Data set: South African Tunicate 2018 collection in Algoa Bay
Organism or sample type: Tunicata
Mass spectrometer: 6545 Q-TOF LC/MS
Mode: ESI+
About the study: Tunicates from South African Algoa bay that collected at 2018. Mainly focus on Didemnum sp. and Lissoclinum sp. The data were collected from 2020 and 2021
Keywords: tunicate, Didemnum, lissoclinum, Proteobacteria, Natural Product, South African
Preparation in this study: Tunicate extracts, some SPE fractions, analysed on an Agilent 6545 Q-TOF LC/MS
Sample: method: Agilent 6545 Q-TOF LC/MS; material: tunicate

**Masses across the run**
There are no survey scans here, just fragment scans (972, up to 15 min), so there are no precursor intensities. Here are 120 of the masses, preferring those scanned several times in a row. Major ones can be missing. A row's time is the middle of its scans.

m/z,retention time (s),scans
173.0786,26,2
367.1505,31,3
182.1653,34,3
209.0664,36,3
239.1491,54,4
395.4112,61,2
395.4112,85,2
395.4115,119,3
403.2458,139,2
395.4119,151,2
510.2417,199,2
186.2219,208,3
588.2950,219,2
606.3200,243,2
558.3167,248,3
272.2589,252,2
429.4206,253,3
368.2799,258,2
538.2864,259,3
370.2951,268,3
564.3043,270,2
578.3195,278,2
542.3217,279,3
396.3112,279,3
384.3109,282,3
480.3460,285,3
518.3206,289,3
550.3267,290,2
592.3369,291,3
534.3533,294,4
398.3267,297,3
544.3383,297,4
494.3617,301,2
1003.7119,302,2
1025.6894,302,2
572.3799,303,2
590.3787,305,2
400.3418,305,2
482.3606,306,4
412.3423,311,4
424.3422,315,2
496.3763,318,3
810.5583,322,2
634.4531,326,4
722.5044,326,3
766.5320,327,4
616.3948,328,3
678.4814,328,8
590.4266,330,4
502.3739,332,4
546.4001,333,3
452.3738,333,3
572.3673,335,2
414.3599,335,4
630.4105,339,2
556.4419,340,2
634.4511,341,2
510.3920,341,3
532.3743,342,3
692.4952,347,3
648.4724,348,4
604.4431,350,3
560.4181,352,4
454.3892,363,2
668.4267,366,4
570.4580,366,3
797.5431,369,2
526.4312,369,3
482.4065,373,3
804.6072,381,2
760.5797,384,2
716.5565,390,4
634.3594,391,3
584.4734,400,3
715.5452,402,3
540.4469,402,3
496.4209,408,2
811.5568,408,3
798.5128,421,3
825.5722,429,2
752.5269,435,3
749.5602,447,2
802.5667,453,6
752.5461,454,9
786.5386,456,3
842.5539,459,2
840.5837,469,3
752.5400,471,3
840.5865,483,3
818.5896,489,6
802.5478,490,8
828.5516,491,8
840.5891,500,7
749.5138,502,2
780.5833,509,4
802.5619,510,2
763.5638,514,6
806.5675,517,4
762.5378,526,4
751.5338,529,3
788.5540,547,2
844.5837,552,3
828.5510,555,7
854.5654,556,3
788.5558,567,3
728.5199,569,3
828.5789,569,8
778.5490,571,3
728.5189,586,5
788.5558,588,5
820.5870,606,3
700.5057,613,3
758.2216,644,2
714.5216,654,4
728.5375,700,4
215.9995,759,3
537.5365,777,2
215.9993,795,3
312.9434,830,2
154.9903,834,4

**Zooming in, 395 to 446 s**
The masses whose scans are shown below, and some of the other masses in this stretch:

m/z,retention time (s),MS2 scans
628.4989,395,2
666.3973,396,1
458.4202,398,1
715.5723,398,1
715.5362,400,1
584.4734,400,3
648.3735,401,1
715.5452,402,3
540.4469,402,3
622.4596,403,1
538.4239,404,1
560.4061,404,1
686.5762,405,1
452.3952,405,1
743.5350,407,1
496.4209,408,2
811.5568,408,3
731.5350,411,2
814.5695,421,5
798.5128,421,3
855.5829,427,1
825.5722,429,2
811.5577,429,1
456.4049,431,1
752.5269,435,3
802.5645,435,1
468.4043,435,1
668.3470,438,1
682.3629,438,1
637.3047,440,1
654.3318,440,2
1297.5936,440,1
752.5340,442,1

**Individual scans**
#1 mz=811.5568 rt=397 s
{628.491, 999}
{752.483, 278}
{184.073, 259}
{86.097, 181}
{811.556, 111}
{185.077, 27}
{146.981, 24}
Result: Ion C42H81N2NaO9P+, likely [M+Na]+ of C42H81N2O9P; structure open. Estimated probability 0.79. Likely class: Sphingolipids.
Peak assignments: 811.556: C42H81N2NaO9P+ (precursor) | 752.483: C39H72NNaO9P+ | 86.097: C5H12N+
Candidates for C42H81N2O9P [M+Na]+, with the chance of each: CCCCCCCCCCCCCCCCC(O)C(COP(=O)([O-])OCC[N+](C)(C)C)NC(=O)CC=CCC1C(O)CC(O)C1C=CC(O)CCCCC 0.08 | CCCCCCCCCCCCC=CC(O)C(COP(=O)([O-])OCC[N+](C)(C)C)NC(=O)CCCCCCC1C(O)CC(O)C1C=CC(O)CCCCC 0.08 | none of these 0.84

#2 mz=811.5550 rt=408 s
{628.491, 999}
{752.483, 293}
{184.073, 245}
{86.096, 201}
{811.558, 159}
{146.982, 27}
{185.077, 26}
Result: Ion C42H81N2NaO9P+, likely [M+Na]+ of C42H81N2O9P; structure open. Estimated probability 0.79. Likely class: Sphingolipids.
Peak assignments: 811.558: C42H81N2NaO9P+ (precursor) | 752.483: C39H72NNaO9P+ | 86.096: C5H12N+
Candidates for C42H81N2O9P [M+Na]+, with the chance of each: CCCCCCCCCCCCCCCCC(O)C(COP(=O)([O-])OCC[N+](C)(C)C)NC(=O)CC=CCC1C(O)CC(O)C1C=CC(O)CCCCC 0.08 | CCCCCCCCCCCCC=CC(O)C(COP(=O)([O-])OCC[N+](C)(C)C)NC(=O)CCCCCCC1C(O)CC(O)C1C=CC(O)CCCCC 0.08 | none of these 0.84

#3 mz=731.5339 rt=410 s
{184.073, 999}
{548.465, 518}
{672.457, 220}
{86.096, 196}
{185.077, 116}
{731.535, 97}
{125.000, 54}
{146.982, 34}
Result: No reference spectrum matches. No confident formula. Precursor loses C3H9N to 672.457. Fragments with one fitting formula: 86.096 C5H12N+.

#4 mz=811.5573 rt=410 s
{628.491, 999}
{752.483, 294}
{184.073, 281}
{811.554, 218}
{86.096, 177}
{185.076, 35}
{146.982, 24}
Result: Ion C42H81N2NaO9P+, likely [M+Na]+ of C42H81N2O9P; structure open. Estimated probability 0.79. Likely class: Sphingolipids.
Peak assignments: 811.554: C42H81N2NaO9P+ (precursor) | 752.483: C39H72NNaO9P+ | 86.096: C5H12N+
Candidates for C42H81N2O9P [M+Na]+, with the chance of each: CCCCCCCCCCCCCCCCC(O)C(COP(=O)([O-])OCC[N+](C)(C)C)NC(=O)CC=CCC1C(O)CC(O)C1C=CC(O)CCCCC 0.08 | CCCCCCCCCCCCC=CC(O)C(COP(=O)([O-])OCC[N+](C)(C)C)NC(=O)CCCCCCC1C(O)CC(O)C1C=CC(O)CCCCC 0.08 | none of these 0.84

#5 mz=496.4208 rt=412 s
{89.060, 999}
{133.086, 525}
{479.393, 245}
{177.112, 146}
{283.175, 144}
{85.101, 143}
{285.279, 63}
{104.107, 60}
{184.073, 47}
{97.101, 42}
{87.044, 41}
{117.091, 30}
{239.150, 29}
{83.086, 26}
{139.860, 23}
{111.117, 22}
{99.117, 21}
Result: Ion C26H58NO7+, likely [M+NH4]+ of C26H54O7; structure open. This scan alone may not settle the call. Estimated probability 0.84.
Peak assignments: 479.393: C26H55O7+ | 283.175: C12H27O7+ | 97.101: C7H13+ | 87.044: C4H7O2+ | 85.101: C6H13+
Candidates for C26H54O7 [M+NH4]+, with the chance of each: 3,6,9,12,15,18-Hexaoxadotriacontan-1-ol, CCCCCCCCCCCCCCOCCOCCOCCOCCOCCOCCO 0.28 | CCCCCCCCCCCCC(C)OCCOCCOCCOCCOCCOCCO (in silico) 0.05 | none of these 0.67

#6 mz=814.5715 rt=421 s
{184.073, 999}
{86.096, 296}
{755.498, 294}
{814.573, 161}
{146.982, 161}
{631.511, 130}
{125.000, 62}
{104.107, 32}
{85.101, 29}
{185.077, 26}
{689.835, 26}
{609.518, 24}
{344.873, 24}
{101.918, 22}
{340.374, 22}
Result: Composition C46H82NNaO7P+; not identified further. Estimated probability 0.91. Likely class: Glycerophospholipids.
Peak assignments: 814.573: C46H82NNaO7P+ (precursor) | 755.498: C43H73NaO7P+ | 146.982: C2H5NaO4P+ | 86.096: C5H12N+

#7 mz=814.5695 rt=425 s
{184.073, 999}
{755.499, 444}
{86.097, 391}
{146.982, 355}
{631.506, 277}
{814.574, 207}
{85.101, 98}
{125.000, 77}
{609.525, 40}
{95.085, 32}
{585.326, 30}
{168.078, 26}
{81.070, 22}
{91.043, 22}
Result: Composition C46H82NNaO7P+; not identified further. Estimated probability 0.91. Likely class: Glycerophospholipids.
Peak assignments: 814.574: C46H82NNaO7P+ (precursor) | 755.499: C43H73NaO7P+ | 146.982: C2H5NaO4P+ | 86.097: C5H12N+ | 85.101: C6H13+

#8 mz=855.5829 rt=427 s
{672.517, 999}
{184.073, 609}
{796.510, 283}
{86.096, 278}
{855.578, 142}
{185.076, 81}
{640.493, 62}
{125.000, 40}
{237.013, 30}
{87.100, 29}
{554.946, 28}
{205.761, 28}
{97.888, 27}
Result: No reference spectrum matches. No confident formula. Precursor loses C3H9N to 796.510. Fragments with one fitting formula: 86.096 C5H12N+.

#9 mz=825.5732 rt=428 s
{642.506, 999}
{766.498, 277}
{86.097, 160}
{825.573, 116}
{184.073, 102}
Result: Ion C43H83N2NaO9P+, likely [M+Na]+ of C43H83N2O9P; structure open. Estimated probability 0.79. Likely class: Sphingolipids.
Peak assignments: 825.573: C43H83N2NaO9P+ (precursor) | 766.498: C40H74NNaO9P+ | 86.097: C5H12N+
Candidates for C43H83N2O9P [M+Na]+, with the chance of each: CCCCCCCCCCCCCC=CC(O)C(COP(=O)([O-])OCC[N+](C)(C)C)NC(=O)CCCCCCC1C(O)CC(O)C1C=CC(O)CCCCC 0.17 | none of these 0.83

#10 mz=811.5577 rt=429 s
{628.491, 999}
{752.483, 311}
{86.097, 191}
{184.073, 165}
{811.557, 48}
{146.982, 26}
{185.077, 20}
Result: Ion C42H81N2NaO9P+, likely [M+Na]+ of C42H81N2O9P; structure open. Estimated probability 0.79. Likely class: Sphingolipids.
Peak assignments: 811.557: C42H81N2NaO9P+ (precursor) | 752.483: C39H72NNaO9P+ | 86.097: C5H12N+
Candidates for C42H81N2O9P [M+Na]+, with the chance of each: CCCCCCCCCCCCCCCCC(O)C(COP(=O)([O-])OCC[N+](C)(C)C)NC(=O)CC=CCC1C(O)CC(O)C1C=CC(O)CCCCC 0.08 | CCCCCCCCCCCCC=CC(O)C(COP(=O)([O-])OCC[N+](C)(C)C)NC(=O)CCCCCCC1C(O)CC(O)C1C=CC(O)CCCCC 0.08 | none of these 0.84

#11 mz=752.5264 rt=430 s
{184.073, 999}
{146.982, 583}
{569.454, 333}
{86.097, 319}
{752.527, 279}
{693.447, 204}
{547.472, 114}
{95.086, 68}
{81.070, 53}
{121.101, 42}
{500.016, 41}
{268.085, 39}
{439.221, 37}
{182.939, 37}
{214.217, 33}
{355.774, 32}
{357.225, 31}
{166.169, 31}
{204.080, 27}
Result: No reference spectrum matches. No confident formula. Fragments with one fitting formula: 95.086 C7H11+, 86.097 C5H12N+, 81.070 C6H9+.

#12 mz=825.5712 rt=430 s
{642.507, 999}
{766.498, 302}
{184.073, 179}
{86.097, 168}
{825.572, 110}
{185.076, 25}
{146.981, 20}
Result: Ion C43H83N2NaO9P+, likely [M+Na]+ of C43H83N2O9P; structure open. Estimated probability 0.79. Likely class: Sphingolipids.
Peak assignments: 825.572: C43H83N2NaO9P+ (precursor) | 766.498: C40H74NNaO9P+ | 86.097: C5H12N+
Candidates for C43H83N2O9P [M+Na]+, with the chance of each: CCCCCCCCCCCCCC=CC(O)C(COP(=O)([O-])OCC[N+](C)(C)C)NC(=O)CCCCCCC1C(O)CC(O)C1C=CC(O)CCCCC 0.17 | none of these 0.83

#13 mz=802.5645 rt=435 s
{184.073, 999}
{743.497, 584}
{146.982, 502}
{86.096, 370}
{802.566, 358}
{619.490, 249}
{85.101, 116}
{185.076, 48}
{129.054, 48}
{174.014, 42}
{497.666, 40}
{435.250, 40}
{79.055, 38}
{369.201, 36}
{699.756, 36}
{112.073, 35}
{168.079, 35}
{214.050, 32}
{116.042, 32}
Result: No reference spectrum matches. No confident formula. Fragments with one fitting formula: 86.096 C5H12N+, 85.101 C6H13+.

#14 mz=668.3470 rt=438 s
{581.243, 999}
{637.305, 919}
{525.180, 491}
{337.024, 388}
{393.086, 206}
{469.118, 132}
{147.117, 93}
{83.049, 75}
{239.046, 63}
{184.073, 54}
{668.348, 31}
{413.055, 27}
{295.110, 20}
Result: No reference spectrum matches. Formula candidates: C34H54NO10S+ 0.15. Precursor loses CH5N to 637.305. Fragments with one fitting formula: 147.117 C11H15+.

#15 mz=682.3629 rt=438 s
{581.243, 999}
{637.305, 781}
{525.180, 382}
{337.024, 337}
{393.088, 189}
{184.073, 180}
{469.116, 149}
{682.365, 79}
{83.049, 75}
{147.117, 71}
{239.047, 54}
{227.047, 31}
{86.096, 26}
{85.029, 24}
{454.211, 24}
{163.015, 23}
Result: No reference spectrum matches. No confident formula. Precursor loses C2H7N to 637.305. Fragments with one fitting formula: 147.117 C11H15+.

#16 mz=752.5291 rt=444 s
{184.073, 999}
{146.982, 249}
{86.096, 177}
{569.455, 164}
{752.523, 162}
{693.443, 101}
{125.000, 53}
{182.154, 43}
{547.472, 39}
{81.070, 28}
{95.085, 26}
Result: Lipid PC 34:5 (C42H74NO8P, [M+H]+); chains and positions are not fixed. Estimated probability 0.95.
Peak assignments: 752.523: C42H75NO8P+ (precursor) | 182.154: C11H20NO+ | 125.000: C2H6O4P+ | 86.096: C5H12N+

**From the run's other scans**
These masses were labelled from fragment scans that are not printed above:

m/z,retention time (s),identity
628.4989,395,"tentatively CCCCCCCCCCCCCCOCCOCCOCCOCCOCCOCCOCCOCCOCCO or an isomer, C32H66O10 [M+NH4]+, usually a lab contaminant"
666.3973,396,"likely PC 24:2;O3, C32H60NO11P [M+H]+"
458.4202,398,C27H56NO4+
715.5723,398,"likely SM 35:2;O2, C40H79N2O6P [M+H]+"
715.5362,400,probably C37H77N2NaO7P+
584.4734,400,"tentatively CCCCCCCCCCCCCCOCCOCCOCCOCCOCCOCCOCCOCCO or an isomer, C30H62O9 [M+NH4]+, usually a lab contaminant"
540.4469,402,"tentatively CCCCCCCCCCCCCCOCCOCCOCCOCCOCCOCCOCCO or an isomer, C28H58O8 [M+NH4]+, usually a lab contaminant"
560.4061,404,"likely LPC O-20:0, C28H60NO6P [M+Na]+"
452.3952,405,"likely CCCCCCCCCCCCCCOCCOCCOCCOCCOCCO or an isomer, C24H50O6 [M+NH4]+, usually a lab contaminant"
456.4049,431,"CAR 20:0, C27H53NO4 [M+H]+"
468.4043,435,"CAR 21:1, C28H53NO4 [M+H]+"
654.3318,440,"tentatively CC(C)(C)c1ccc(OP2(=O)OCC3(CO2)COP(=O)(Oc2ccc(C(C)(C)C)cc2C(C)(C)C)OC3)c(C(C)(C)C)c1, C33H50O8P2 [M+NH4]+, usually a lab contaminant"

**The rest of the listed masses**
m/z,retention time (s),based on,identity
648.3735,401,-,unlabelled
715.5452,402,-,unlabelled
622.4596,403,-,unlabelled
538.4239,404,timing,probably [M+H]+ of the molecule that gives 560.4061 (likely LPC O-20:0)
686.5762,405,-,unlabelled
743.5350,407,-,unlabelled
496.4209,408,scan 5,"probably C26H54O7 [M+NH4]+, in a PEG-type series, so probably a contaminant"
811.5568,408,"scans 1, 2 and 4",probably C42H81N2O9P [M+Na]+
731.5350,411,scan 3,unlabelled
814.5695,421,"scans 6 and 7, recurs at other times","C46H82NNaO7P+ (perhaps background, or a peak's tail)"
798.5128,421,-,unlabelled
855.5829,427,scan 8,unlabelled
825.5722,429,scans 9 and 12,probably C43H83N2O9P [M+Na]+
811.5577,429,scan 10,probably C42H81N2O9P [M+Na]+
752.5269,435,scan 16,"PC 34:5, C42H74NO8P [M+H]+"
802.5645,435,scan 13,unlabelled
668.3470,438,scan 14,unlabelled
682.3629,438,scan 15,unlabelled
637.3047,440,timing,"probably [M+H]+ of the molecule that gives 654.3318 (C33H50O8P2), usually a lab contaminant"
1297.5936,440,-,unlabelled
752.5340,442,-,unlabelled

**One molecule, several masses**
- At 404 s, 2 masses probably come from one molecule, likely LPC O-20:0 (C28H60NO6P): 560.4061 [M+Na]+ and 538.4239 [M+H]+.
- At 440 s, 2 masses probably come from one molecule, tentatively CC(C)(C)c1ccc(OP2(=O)OCC3(CO2)COP(=O)(Oc2ccc(C(C)(C)C)cc2C(C)(C)C)OC3)c(C(C)(C)C)c1 (C33H50O8P2), usually a lab contaminant: 654.3318 [M+NH4]+ and 637.3047 [M+H]+.